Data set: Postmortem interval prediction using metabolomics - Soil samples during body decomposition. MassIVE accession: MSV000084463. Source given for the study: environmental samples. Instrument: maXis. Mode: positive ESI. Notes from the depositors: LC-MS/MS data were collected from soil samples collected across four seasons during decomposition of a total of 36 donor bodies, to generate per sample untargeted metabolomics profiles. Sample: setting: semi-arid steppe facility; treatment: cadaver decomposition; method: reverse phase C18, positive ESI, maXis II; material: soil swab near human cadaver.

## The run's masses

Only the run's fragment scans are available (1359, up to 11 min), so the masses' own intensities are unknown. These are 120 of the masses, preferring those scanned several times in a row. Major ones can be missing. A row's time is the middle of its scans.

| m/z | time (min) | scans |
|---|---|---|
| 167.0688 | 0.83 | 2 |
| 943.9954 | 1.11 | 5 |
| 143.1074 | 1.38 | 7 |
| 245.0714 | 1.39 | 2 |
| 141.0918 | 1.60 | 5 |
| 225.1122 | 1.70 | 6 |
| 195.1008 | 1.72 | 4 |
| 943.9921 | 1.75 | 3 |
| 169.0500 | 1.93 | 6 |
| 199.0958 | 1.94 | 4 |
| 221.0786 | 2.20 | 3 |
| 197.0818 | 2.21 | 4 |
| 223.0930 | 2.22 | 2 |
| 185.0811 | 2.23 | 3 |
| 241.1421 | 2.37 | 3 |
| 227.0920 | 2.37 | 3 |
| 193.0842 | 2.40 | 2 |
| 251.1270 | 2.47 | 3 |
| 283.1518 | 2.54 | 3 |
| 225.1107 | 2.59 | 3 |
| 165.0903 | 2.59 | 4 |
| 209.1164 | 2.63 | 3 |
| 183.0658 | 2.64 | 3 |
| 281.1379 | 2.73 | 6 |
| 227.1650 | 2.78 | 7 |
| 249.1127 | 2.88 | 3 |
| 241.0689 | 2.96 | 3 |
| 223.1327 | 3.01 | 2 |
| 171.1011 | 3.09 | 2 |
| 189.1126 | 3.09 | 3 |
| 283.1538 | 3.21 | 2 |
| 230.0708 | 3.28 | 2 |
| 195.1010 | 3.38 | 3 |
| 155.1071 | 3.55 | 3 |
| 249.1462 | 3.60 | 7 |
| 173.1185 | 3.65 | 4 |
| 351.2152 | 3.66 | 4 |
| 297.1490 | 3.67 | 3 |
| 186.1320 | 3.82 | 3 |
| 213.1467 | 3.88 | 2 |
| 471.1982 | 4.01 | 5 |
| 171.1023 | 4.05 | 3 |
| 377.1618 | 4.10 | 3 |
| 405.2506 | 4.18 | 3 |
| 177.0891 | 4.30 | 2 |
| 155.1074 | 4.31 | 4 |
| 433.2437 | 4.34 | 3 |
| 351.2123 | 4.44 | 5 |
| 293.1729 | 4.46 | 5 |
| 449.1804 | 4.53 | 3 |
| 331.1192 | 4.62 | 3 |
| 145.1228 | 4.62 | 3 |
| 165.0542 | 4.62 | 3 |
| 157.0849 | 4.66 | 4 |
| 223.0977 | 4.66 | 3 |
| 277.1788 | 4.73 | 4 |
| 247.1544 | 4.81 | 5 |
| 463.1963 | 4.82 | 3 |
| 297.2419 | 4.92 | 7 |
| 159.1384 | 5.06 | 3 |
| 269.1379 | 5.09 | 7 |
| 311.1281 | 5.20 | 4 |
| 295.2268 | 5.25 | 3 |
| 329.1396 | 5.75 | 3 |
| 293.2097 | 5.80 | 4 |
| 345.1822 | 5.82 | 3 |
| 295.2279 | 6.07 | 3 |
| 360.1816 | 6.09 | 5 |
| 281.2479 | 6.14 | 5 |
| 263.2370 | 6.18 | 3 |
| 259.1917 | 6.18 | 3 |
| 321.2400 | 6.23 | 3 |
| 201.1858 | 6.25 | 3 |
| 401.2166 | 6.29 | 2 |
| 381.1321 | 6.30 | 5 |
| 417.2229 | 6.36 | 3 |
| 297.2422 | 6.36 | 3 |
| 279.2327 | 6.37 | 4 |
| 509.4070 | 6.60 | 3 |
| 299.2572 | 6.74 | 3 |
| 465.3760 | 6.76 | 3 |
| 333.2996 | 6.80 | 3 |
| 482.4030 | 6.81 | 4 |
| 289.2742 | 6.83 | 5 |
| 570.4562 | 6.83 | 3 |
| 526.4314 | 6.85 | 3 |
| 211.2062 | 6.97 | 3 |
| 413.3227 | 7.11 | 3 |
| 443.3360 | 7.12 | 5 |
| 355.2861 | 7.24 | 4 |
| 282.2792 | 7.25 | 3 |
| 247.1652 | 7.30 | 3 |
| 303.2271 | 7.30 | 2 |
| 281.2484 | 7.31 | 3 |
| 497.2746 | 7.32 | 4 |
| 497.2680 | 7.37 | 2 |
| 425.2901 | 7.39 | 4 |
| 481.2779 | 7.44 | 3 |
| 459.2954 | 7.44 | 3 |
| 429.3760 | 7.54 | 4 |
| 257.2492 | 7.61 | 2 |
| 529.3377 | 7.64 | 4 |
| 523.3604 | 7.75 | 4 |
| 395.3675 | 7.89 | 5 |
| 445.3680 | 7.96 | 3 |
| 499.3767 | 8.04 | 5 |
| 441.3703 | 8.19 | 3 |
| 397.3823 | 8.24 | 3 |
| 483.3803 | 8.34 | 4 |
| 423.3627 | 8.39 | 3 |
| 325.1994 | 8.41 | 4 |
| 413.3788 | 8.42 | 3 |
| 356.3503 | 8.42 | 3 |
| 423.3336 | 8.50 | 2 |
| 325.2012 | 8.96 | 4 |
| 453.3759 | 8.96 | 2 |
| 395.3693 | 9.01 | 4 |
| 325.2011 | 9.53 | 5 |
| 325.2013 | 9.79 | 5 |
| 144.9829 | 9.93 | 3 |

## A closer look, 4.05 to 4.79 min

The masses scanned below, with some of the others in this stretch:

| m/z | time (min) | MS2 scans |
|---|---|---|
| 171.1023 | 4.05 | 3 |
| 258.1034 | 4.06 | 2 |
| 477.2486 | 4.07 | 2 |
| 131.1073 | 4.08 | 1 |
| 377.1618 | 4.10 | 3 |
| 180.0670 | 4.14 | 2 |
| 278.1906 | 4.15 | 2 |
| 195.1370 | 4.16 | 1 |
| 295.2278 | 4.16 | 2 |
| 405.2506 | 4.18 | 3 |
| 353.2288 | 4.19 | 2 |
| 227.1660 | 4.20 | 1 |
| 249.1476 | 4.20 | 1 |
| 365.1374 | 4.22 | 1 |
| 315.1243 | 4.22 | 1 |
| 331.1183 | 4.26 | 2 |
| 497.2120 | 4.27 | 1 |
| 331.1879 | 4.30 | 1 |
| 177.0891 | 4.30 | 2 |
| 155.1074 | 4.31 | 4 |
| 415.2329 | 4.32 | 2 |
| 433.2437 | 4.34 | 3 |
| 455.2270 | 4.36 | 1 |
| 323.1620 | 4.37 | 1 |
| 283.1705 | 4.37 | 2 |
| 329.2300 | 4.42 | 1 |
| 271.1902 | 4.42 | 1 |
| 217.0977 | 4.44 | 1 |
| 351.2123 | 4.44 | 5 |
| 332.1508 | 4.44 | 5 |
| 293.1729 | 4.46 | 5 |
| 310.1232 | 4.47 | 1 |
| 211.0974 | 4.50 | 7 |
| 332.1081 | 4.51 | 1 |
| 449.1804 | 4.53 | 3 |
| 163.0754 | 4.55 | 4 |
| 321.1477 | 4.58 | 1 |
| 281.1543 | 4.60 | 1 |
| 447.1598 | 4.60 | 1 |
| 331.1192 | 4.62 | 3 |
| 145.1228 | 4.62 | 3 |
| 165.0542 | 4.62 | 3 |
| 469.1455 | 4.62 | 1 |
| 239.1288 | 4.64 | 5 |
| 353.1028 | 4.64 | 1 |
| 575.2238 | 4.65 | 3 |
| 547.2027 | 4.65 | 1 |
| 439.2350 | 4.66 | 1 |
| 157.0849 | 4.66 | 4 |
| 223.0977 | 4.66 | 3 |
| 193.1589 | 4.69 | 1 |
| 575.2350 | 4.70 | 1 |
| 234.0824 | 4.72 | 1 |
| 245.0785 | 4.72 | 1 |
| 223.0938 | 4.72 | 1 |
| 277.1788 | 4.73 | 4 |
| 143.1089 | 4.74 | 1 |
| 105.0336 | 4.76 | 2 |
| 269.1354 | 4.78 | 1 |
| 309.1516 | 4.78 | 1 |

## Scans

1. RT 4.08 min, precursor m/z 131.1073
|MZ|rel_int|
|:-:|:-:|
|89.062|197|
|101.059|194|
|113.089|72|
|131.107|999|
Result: Ion formula probably C7H15O2+.

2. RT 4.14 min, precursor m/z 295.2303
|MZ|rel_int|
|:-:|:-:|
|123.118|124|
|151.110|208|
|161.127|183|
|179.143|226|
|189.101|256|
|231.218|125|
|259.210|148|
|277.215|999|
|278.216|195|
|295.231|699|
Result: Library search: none. No formula scored well. Losses from the precursor: 2 H2O to 259.210. Fragments with one fitting formula: 123.118 C9H15+.

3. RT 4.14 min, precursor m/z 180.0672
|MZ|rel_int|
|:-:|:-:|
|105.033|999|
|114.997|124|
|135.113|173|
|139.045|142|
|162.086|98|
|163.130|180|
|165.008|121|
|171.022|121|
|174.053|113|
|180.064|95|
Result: Ion formula C9H10NO3+; adduct and structure open. This scan alone may not settle the call. Estimated probability 0.92.
Peak formulas, by exact mass: 105.033: C7H5O+ | 180.064: C9H10NO3+ precursor

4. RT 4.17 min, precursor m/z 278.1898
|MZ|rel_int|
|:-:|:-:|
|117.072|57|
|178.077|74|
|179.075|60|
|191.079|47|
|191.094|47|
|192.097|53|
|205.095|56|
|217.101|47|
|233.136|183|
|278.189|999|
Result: Ion formula probably C20H24N+.

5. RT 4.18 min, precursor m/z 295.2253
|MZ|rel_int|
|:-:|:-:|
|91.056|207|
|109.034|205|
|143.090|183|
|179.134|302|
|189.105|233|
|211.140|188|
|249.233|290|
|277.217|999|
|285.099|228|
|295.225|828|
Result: Ion formula probably C18H31O3+. Some main peaks are unassigned, so the spectrum may be mixed.

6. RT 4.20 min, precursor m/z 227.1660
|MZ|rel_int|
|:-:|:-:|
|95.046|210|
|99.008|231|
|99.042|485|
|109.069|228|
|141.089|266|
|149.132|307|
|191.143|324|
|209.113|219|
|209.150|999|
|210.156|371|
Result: Ion formula C13H23O3+; adduct and structure open. This scan alone may not settle the call. Some main peaks are unassigned, so the spectrum may be mixed.

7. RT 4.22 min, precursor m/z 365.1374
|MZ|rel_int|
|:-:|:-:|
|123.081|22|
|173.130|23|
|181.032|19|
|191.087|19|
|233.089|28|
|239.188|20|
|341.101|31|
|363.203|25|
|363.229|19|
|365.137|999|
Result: Ion formula C20H22NaO5+; adduct and structure open. This ion alone may not settle the call.

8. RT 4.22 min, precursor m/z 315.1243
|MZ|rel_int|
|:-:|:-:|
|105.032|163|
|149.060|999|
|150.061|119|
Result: Likely Diethylene glycol dibenzoate, O=C(OCCOCCOC(=O)c1ccccc1)c1ccccc1 (C18H18O5, [M+H]+). This scan alone may not settle the call. Estimated probability 0.86.
Peak formulas, by exact mass: 105.032: C7H5O+ benzoyl | 149.060: C9H9O2+ (*CCOC(=O)c1ccccc1)
Candidates for C18H18O5 [M+H]+, with the chance of each: Diethylene glycol dibenzoate, O=C(OCCOCCOC(=O)c1ccccc1)c1ccccc1 (0.86) | something else (0.14)

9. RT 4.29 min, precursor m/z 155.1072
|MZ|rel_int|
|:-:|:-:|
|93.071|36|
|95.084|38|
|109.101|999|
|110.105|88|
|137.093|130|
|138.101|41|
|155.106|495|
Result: Likely formula C9H14O2 ([M+H]+, ion C9H15O2+). This scan alone may not settle the call. Estimated probability 0.91.
Peak formulas, by exact mass: 109.101: C8H13+ | 155.106: C9H15O2+ precursor
Candidates for C9H14O2 [M+H]+, with the chance of each: 4-methyl-2-propan-2-yl-2,3-dihydropyran-6-one, CC1=CC(=O)OC(C(C)C)C1 (0.34) | 2-nonen-4-olide, CCCCCC1C=CC(=O)O1 (0.14) | 2-butan-2-yl-2,3-dihydropyran-6-one, CCC(C)C1CC=CC(=O)O1 (0.03) | 2-butyl-3-methyl-2H-furan-5-one, CCCCC1OC(=O)C=C1C (0.03) | 2-(3-methylcyclohexen-1-yl)acetic acid, CC1C=C(CC(=O)O)CCC1 (0.03) | something else (0.43)

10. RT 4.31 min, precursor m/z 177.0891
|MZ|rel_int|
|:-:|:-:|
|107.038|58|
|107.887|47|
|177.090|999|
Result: Elutes with scan 9, and the two masses fit one molecule, C9H14O2, as [M+H]+ there and [M+Na]+ here. So this ion is probably C9H14NaO2+.

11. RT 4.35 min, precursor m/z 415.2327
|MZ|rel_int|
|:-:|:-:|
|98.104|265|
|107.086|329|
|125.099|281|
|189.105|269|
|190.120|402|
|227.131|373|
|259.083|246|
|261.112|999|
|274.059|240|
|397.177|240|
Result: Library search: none. No formula scored well.

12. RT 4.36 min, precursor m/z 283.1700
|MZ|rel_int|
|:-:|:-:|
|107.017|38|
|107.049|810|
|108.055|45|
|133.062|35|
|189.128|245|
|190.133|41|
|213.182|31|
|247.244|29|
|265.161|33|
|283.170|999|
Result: Ion formula probably C19H23O2+. This scan alone may not settle the call. Estimated probability 0.76.
Peak formulas, by exact mass: 107.049: C7H7O+ | 189.128: C13H17O+ | 265.161: C19H21O+ | 283.170: C19H23O2+ precursor

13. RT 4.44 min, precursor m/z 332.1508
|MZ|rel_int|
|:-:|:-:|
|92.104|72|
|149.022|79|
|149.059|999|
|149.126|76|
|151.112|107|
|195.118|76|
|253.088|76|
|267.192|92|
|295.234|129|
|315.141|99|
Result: Ion formula probably C18H22NO5+. This scan alone may not settle the call. Estimated probability 0.82.
Peak formulas, by exact mass: 149.022: C8H5O3+ | 149.059: C9H9O2+ | 151.112: C10H15O+ | 195.118: C15H15+ | 253.088: C16H13O3+

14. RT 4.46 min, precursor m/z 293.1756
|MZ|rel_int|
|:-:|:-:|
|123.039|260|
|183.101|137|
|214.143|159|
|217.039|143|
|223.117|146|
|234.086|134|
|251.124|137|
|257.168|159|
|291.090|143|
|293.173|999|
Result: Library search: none. No formula scored well.

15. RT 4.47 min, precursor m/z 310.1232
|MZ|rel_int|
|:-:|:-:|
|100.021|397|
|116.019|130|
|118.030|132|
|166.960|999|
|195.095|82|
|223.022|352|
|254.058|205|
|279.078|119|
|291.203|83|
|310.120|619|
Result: Likely formula C12H24NO4PS ([M+H]+, ion C12H25NO4PS+).

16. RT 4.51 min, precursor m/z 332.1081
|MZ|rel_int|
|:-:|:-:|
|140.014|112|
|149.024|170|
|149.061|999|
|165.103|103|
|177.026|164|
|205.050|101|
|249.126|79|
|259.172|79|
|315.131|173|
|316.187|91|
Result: Ion formula probably C12H24NNaO4PS+. This ion alone may not settle the call.

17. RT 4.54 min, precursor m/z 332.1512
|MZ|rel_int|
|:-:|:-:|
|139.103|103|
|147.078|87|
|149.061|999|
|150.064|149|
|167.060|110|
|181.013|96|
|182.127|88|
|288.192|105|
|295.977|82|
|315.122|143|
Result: Likely formula C18H18O5 ([M+NH4]+, ion C18H22NO5+). This scan alone may not settle the call. Estimated probability 0.71.
Peak formulas, by exact mass: 149.061: C9H9O2+ | 181.013: C8H5O5+ | 315.122: C18H19O5+
Candidates for C18H18O5 [M+NH4]+, with the chance of each: Diethylene glycol dibenzoate, O=C(OCCOCCOC(=O)c1ccccc1)c1ccccc1 (0.32) | something else (0.68)

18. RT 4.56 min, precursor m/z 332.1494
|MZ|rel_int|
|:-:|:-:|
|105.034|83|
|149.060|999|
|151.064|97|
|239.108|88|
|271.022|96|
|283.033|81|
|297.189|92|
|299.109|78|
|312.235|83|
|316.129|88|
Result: Ion formula probably C18H22NO5+. Estimated probability 0.63.
Peak formulas, by exact mass: 105.034: C7H5O+ | 149.060: C9H9O2+ | 239.108: C16H15O2+

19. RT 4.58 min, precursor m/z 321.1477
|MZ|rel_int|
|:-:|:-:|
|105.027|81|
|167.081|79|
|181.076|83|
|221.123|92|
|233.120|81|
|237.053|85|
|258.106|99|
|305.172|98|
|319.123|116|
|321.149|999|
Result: Ion formula probably C19H22NaO3+. This ion alone may not settle the call.

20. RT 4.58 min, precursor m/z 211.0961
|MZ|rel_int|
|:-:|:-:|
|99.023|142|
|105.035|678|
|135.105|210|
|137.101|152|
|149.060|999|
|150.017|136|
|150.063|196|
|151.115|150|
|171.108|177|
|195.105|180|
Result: Likely formula C11H14O4 ([M+H]+, ion C11H15O4+). Estimated probability 0.80.
Peak formulas, by exact mass: 105.035: C7H5O+ | 149.060: C9H9O2+
Candidates for C11H14O4 [M+H]+, with the chance of each: 2-(2-Hydroxyethoxy)ethyl benzoate, O=C(OCCOCCO)c1ccccc1 (0.46) | 2-(methoxymethoxy)ethyl benzoate, COCOCCOC(=O)c1ccccc1 (0.19) | something else (0.35)

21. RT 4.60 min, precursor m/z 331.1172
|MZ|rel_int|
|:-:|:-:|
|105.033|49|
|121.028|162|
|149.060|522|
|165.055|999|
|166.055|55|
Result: Likely formula C18H18O6 ([M+H]+, ion C18H19O6+). Estimated probability 0.93. Class: Benzene and substituted derivatives. This scan alone may not settle the call.
Peak formulas, by exact mass: 105.033: C7H5O+ | 121.028: C7H5O2+ | 149.060: C9H9O2+ | 165.055: C9H9O3+
Candidates for C18H18O6 [M+H]+, with the chance of each: O=C(OCCOCCOC(=O)c1ccc(O)cc1)c1ccccc1 (in silico) (0.15) | O=C(OCCOCCOC(=O)c1ccccc1O)c1ccccc1 (in silico) (0.06) | something else (0.79)

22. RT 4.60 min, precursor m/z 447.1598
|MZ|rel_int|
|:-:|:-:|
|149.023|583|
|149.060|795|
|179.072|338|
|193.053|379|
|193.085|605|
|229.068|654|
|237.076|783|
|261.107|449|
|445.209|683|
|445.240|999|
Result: Ion formula C23H27O9+; adduct and structure open. This scan alone may not settle the call.

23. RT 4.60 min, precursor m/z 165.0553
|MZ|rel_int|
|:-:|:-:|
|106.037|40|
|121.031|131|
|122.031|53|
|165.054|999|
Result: Ion formula probably C9H9O3+. This scan alone may not settle the call.

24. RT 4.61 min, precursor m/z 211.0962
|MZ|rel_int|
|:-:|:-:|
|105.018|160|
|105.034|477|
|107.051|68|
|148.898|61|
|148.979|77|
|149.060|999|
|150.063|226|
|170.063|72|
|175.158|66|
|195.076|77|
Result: Likely 2-(2-Hydroxyethoxy)ethyl benzoate, O=C(OCCOCCO)c1ccccc1 (C11H14O4, [M+H]+). Estimated probability 0.76. Class: Benzene and substituted derivatives. This scan alone may not settle the call.
Peak formulas, by exact mass: 105.018: C3H5O4+ | 105.034: C7H5O+ benzoyl | 107.051: C7H7O+ (*C(=O)c1ccccc1) | 149.060: C9H9O2+ (*CCOC(=O)c1ccccc1)
Candidates for C11H14O4 [M+H]+, with the chance of each: 2-(2-Hydroxyethoxy)ethyl benzoate, O=C(OCCOCCO)c1ccccc1 (0.76) | something else (0.24)

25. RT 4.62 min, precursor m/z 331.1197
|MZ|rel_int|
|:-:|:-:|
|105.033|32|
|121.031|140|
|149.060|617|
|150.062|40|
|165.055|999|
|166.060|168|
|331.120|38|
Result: Likely formula C18H18O6 ([M+H]+, ion C18H19O6+). Estimated probability 0.90. Class: Benzene and substituted derivatives. This scan alone may not settle the call.
Peak formulas, by exact mass: 149.060: C9H9O2+ | 165.055: C9H9O3+ | 331.120: C18H19O6+ precursor
Candidates for C18H18O6 [M+H]+, with the chance of each: O=C(OCCOCCOC(=O)c1ccc(O)cc1)c1ccccc1 (in silico) (0.07) | O=C(OCCOCCOC(=O)c1ccccc1O)c1ccccc1 (in silico) (0.04) | something else (0.89)

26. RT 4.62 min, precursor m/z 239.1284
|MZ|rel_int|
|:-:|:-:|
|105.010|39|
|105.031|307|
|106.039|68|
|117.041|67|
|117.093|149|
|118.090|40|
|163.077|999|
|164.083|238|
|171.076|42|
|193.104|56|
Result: Ion formula C13H19O4+; adduct and structure open. This scan alone may not settle the call. Some main peaks are unassigned, so the spectrum may be mixed.

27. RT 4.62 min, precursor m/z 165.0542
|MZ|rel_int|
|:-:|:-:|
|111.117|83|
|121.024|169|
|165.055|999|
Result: Ion formula probably C9H9O3+. This scan alone may not settle the call.

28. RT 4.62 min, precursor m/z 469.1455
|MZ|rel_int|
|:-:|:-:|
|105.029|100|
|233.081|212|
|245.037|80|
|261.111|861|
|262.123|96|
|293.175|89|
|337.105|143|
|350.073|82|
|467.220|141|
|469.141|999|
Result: Ion formula probably C23H26NaO9+. This ion alone may not settle the call. Estimated probability 0.61.
Peak formulas, by exact mass: 105.029: C5H6NaO+ | 337.105: C18H18NaO5+ | 469.141: C23H26NaO9+ precursor

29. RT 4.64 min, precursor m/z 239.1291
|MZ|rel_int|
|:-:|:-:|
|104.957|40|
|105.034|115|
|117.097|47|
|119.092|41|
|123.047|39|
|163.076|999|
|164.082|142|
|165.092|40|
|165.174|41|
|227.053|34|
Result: Likely formula C13H18O4 ([M+H]+, ion C13H19O4+). Estimated probability 0.93. Class: Benzene and substituted derivatives. This scan alone may not settle the call.
Peak formulas, by exact mass: 105.034: C7H5O+ | 163.076: C10H11O2+
Candidates for C13H18O4 [M+H]+, with the chance of each: 1-(2-hydroxypropoxy)propan-2-yl benzoate, CC(O)COCC(C)OC(=O)c1ccccc1 (0.17) | 1-(1-hydroxypropan-2-yloxy)propan-2-yl benzoate, CC(CO)OCC(C)OC(=O)c1ccccc1 (0.08) | 2-(2-hydroxypropoxy)propyl benzoate, CC(O)COC(C)COC(=O)c1ccccc1 (0.08) | 3-(3-hydroxypropoxy)propyl benzoate, O=C(OCCCOCCCO)c1ccccc1 (0.05) | 2-(1-hydroxypropan-2-yloxy)propyl benzoate, CC(CO)OC(C)COC(=O)c1ccccc1 (0.04) | something else (0.58)

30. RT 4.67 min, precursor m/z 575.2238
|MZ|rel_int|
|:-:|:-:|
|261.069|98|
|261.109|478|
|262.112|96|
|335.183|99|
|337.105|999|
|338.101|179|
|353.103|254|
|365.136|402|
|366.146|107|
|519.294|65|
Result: Likely formula C31H36O9 ([M+Na]+, ion C31H36NaO9+). Estimated probability 0.73.
Peak formulas, by exact mass: 261.109: C13H18NaO4+

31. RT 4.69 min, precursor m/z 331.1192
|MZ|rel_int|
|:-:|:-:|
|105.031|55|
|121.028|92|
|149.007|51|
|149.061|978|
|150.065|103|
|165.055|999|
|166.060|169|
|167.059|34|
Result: Likely formula C18H18O6 ([M+H]+, ion C18H19O6+). Estimated probability 0.92. Class: Benzene and substituted derivatives. This scan alone may not settle the call.
Peak formulas, by exact mass: 121.028: C7H5O2+ | 149.007: C4H5O6+ | 149.061: C9H9O2+ | 165.055: C9H9O3+
Candidates for C18H18O6 [M+H]+, with the chance of each: O=C(OCCOCCOC(=O)c1ccc(O)cc1)c1ccccc1 (in silico) (0.07) | O=C(OCCOCCOC(=O)c1ccccc1O)c1ccccc1 (in silico) (0.04) | something else (0.89)

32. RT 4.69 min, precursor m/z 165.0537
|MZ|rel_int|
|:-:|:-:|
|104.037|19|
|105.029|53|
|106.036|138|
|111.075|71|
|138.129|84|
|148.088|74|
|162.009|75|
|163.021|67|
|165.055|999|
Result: Ion formula probably C9H9O3+. This scan alone may not settle the call.

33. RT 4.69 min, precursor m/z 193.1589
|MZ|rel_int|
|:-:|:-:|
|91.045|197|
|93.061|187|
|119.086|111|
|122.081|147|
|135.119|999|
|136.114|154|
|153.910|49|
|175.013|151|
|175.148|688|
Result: Ion formula C13H21O+; adduct and structure open. This scan alone may not settle the call. Some main peaks are unassigned, so the spectrum may be mixed.

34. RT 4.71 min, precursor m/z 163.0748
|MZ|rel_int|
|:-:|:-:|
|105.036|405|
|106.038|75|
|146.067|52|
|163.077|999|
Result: Ion formula C10H11O2+; adduct and structure open. This scan alone may not settle the call.

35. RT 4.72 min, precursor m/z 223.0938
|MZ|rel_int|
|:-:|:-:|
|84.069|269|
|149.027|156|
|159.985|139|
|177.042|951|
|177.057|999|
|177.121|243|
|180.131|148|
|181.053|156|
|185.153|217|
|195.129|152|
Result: Ion formula C12H15O4+; adduct and structure open. This scan alone may not settle the call. Some main peaks are unassigned, so the spectrum may be mixed.

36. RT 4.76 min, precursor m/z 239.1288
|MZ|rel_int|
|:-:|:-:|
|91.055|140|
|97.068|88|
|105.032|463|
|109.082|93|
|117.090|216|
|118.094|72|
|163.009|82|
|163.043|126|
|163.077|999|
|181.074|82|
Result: Likely formula C13H18O4 ([M+H]+, ion C13H19O4+). Estimated probability 0.84. Class: Benzene and substituted derivatives. This scan alone may not settle the call.
Peak formulas, by exact mass: 91.055: C7H7+ | 105.032: C7H5O+ | 117.090: C6H13O2+ | 163.077: C10H11O2+
Candidates for C13H18O4 [M+H]+, with the chance of each: 1-(2-hydroxypropoxy)propan-2-yl benzoate, CC(O)COCC(C)OC(=O)c1ccccc1 (0.29) | 1-(1-hydroxypropan-2-yloxy)propan-2-yl benzoate, CC(CO)OCC(C)OC(=O)c1ccccc1 (0.06) | something else (0.65)

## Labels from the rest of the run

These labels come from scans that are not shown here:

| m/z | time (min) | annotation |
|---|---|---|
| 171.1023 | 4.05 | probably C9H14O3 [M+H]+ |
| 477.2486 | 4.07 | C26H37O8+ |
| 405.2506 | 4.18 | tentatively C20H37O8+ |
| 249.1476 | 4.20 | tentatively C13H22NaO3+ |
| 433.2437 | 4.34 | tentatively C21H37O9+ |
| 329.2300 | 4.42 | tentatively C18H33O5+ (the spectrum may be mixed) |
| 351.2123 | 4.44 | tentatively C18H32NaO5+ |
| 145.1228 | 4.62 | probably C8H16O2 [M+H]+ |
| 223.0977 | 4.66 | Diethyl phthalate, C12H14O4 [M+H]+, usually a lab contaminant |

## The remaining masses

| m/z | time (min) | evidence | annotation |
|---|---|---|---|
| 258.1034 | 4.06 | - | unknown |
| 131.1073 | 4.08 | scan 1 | tentatively C7H15O2+ |
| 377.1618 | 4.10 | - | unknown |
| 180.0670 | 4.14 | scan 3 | probably C9H10NO3+ |
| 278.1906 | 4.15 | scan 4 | tentatively C20H24N+ |
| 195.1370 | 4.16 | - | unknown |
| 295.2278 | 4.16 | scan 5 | tentatively C18H31O3+ (the spectrum may be mixed) |
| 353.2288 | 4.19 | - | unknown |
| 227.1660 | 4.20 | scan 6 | probably C13H23O3+ (the spectrum may be mixed) |
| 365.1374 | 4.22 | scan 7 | probably C20H22NaO5+ |
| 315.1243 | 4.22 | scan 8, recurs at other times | likely Diethylene glycol dibenzoate, C18H18O5 [M+H]+, usually a lab contaminant (perhaps background, or a peak's tail) |
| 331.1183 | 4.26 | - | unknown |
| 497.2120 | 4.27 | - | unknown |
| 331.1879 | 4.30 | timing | probably [2M+Na]+ of the molecule that gives 155.1074 (C9H14O2) |
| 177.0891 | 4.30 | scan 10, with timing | probably [M+Na]+ of the molecule that gives 155.1074 (C9H14O2) |
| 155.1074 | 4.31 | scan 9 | probably C9H14O2 [M+H]+ |
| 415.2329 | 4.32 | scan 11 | unknown |
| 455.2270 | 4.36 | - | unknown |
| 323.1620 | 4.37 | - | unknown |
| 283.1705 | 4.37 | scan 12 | tentatively C19H23O2+ |
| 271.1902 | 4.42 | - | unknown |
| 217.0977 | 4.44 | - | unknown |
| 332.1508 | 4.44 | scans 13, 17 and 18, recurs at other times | probably C18H18O5 [M+NH4]+ (perhaps background, or a peak's tail) |
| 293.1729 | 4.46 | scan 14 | unknown |
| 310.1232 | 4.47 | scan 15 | probably C12H24NO4PS [M+H]+ |
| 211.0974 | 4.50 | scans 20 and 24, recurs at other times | likely 2-(2-Hydroxyethoxy)ethyl benzoate, C11H14O4 [M+H]+, usually a lab contaminant (perhaps background, or a peak's tail) |
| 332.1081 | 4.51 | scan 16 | tentatively C12H24NNaO4PS+ |
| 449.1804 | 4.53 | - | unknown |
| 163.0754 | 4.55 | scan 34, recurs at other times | probably C10H11O2+ (perhaps background, or a peak's tail) |
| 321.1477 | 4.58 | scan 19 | tentatively C19H22NaO3+ |
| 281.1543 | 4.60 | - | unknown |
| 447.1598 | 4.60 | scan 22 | probably C23H27O9+ |
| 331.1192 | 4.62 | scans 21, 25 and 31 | probably C18H18O6 [M+H]+ |
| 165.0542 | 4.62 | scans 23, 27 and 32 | tentatively C9H9O3+ |
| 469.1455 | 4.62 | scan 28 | tentatively C23H26NaO9+ |
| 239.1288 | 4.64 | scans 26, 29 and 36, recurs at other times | probably C13H18O4 [M+H]+ (perhaps background, or a peak's tail) |
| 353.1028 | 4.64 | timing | probably [M+Na]+ of the molecule that gives 331.1192 (C18H18O6) |
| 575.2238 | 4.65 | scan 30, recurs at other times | probably C31H36O9 [M+Na]+ (perhaps background, or a peak's tail) |
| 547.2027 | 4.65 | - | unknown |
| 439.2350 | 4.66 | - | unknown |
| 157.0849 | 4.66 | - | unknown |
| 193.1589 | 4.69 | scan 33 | probably C13H21O+ (the spectrum may be mixed) |
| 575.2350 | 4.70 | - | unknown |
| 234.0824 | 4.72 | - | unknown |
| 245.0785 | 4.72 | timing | probably [M+Na]+ of the molecule that gives 223.0977 (Diethyl phthalate), usually a lab contaminant |
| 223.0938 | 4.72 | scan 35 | probably C12H15O4+ (the spectrum may be mixed) |
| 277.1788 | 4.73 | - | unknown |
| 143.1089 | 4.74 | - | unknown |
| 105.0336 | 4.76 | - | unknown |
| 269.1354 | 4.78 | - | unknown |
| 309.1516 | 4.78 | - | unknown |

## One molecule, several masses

- At 4.31 min, 3 masses probably come from one molecule, C9H14O2: 155.1074 [M+H]+, 177.0891 [M+Na]+ and 331.1879 [2M+Na]+.
- At 4.62 min, 2 masses probably come from one molecule, C18H18O6: 331.1192 [M+H]+ and 353.1028 [M+Na]+.
- At 4.66 min, 2 masses probably come from one molecule, Diethyl phthalate (C12H14O4), usually a lab contaminant: 223.0977 [M+H]+ and 245.0785 [M+Na]+.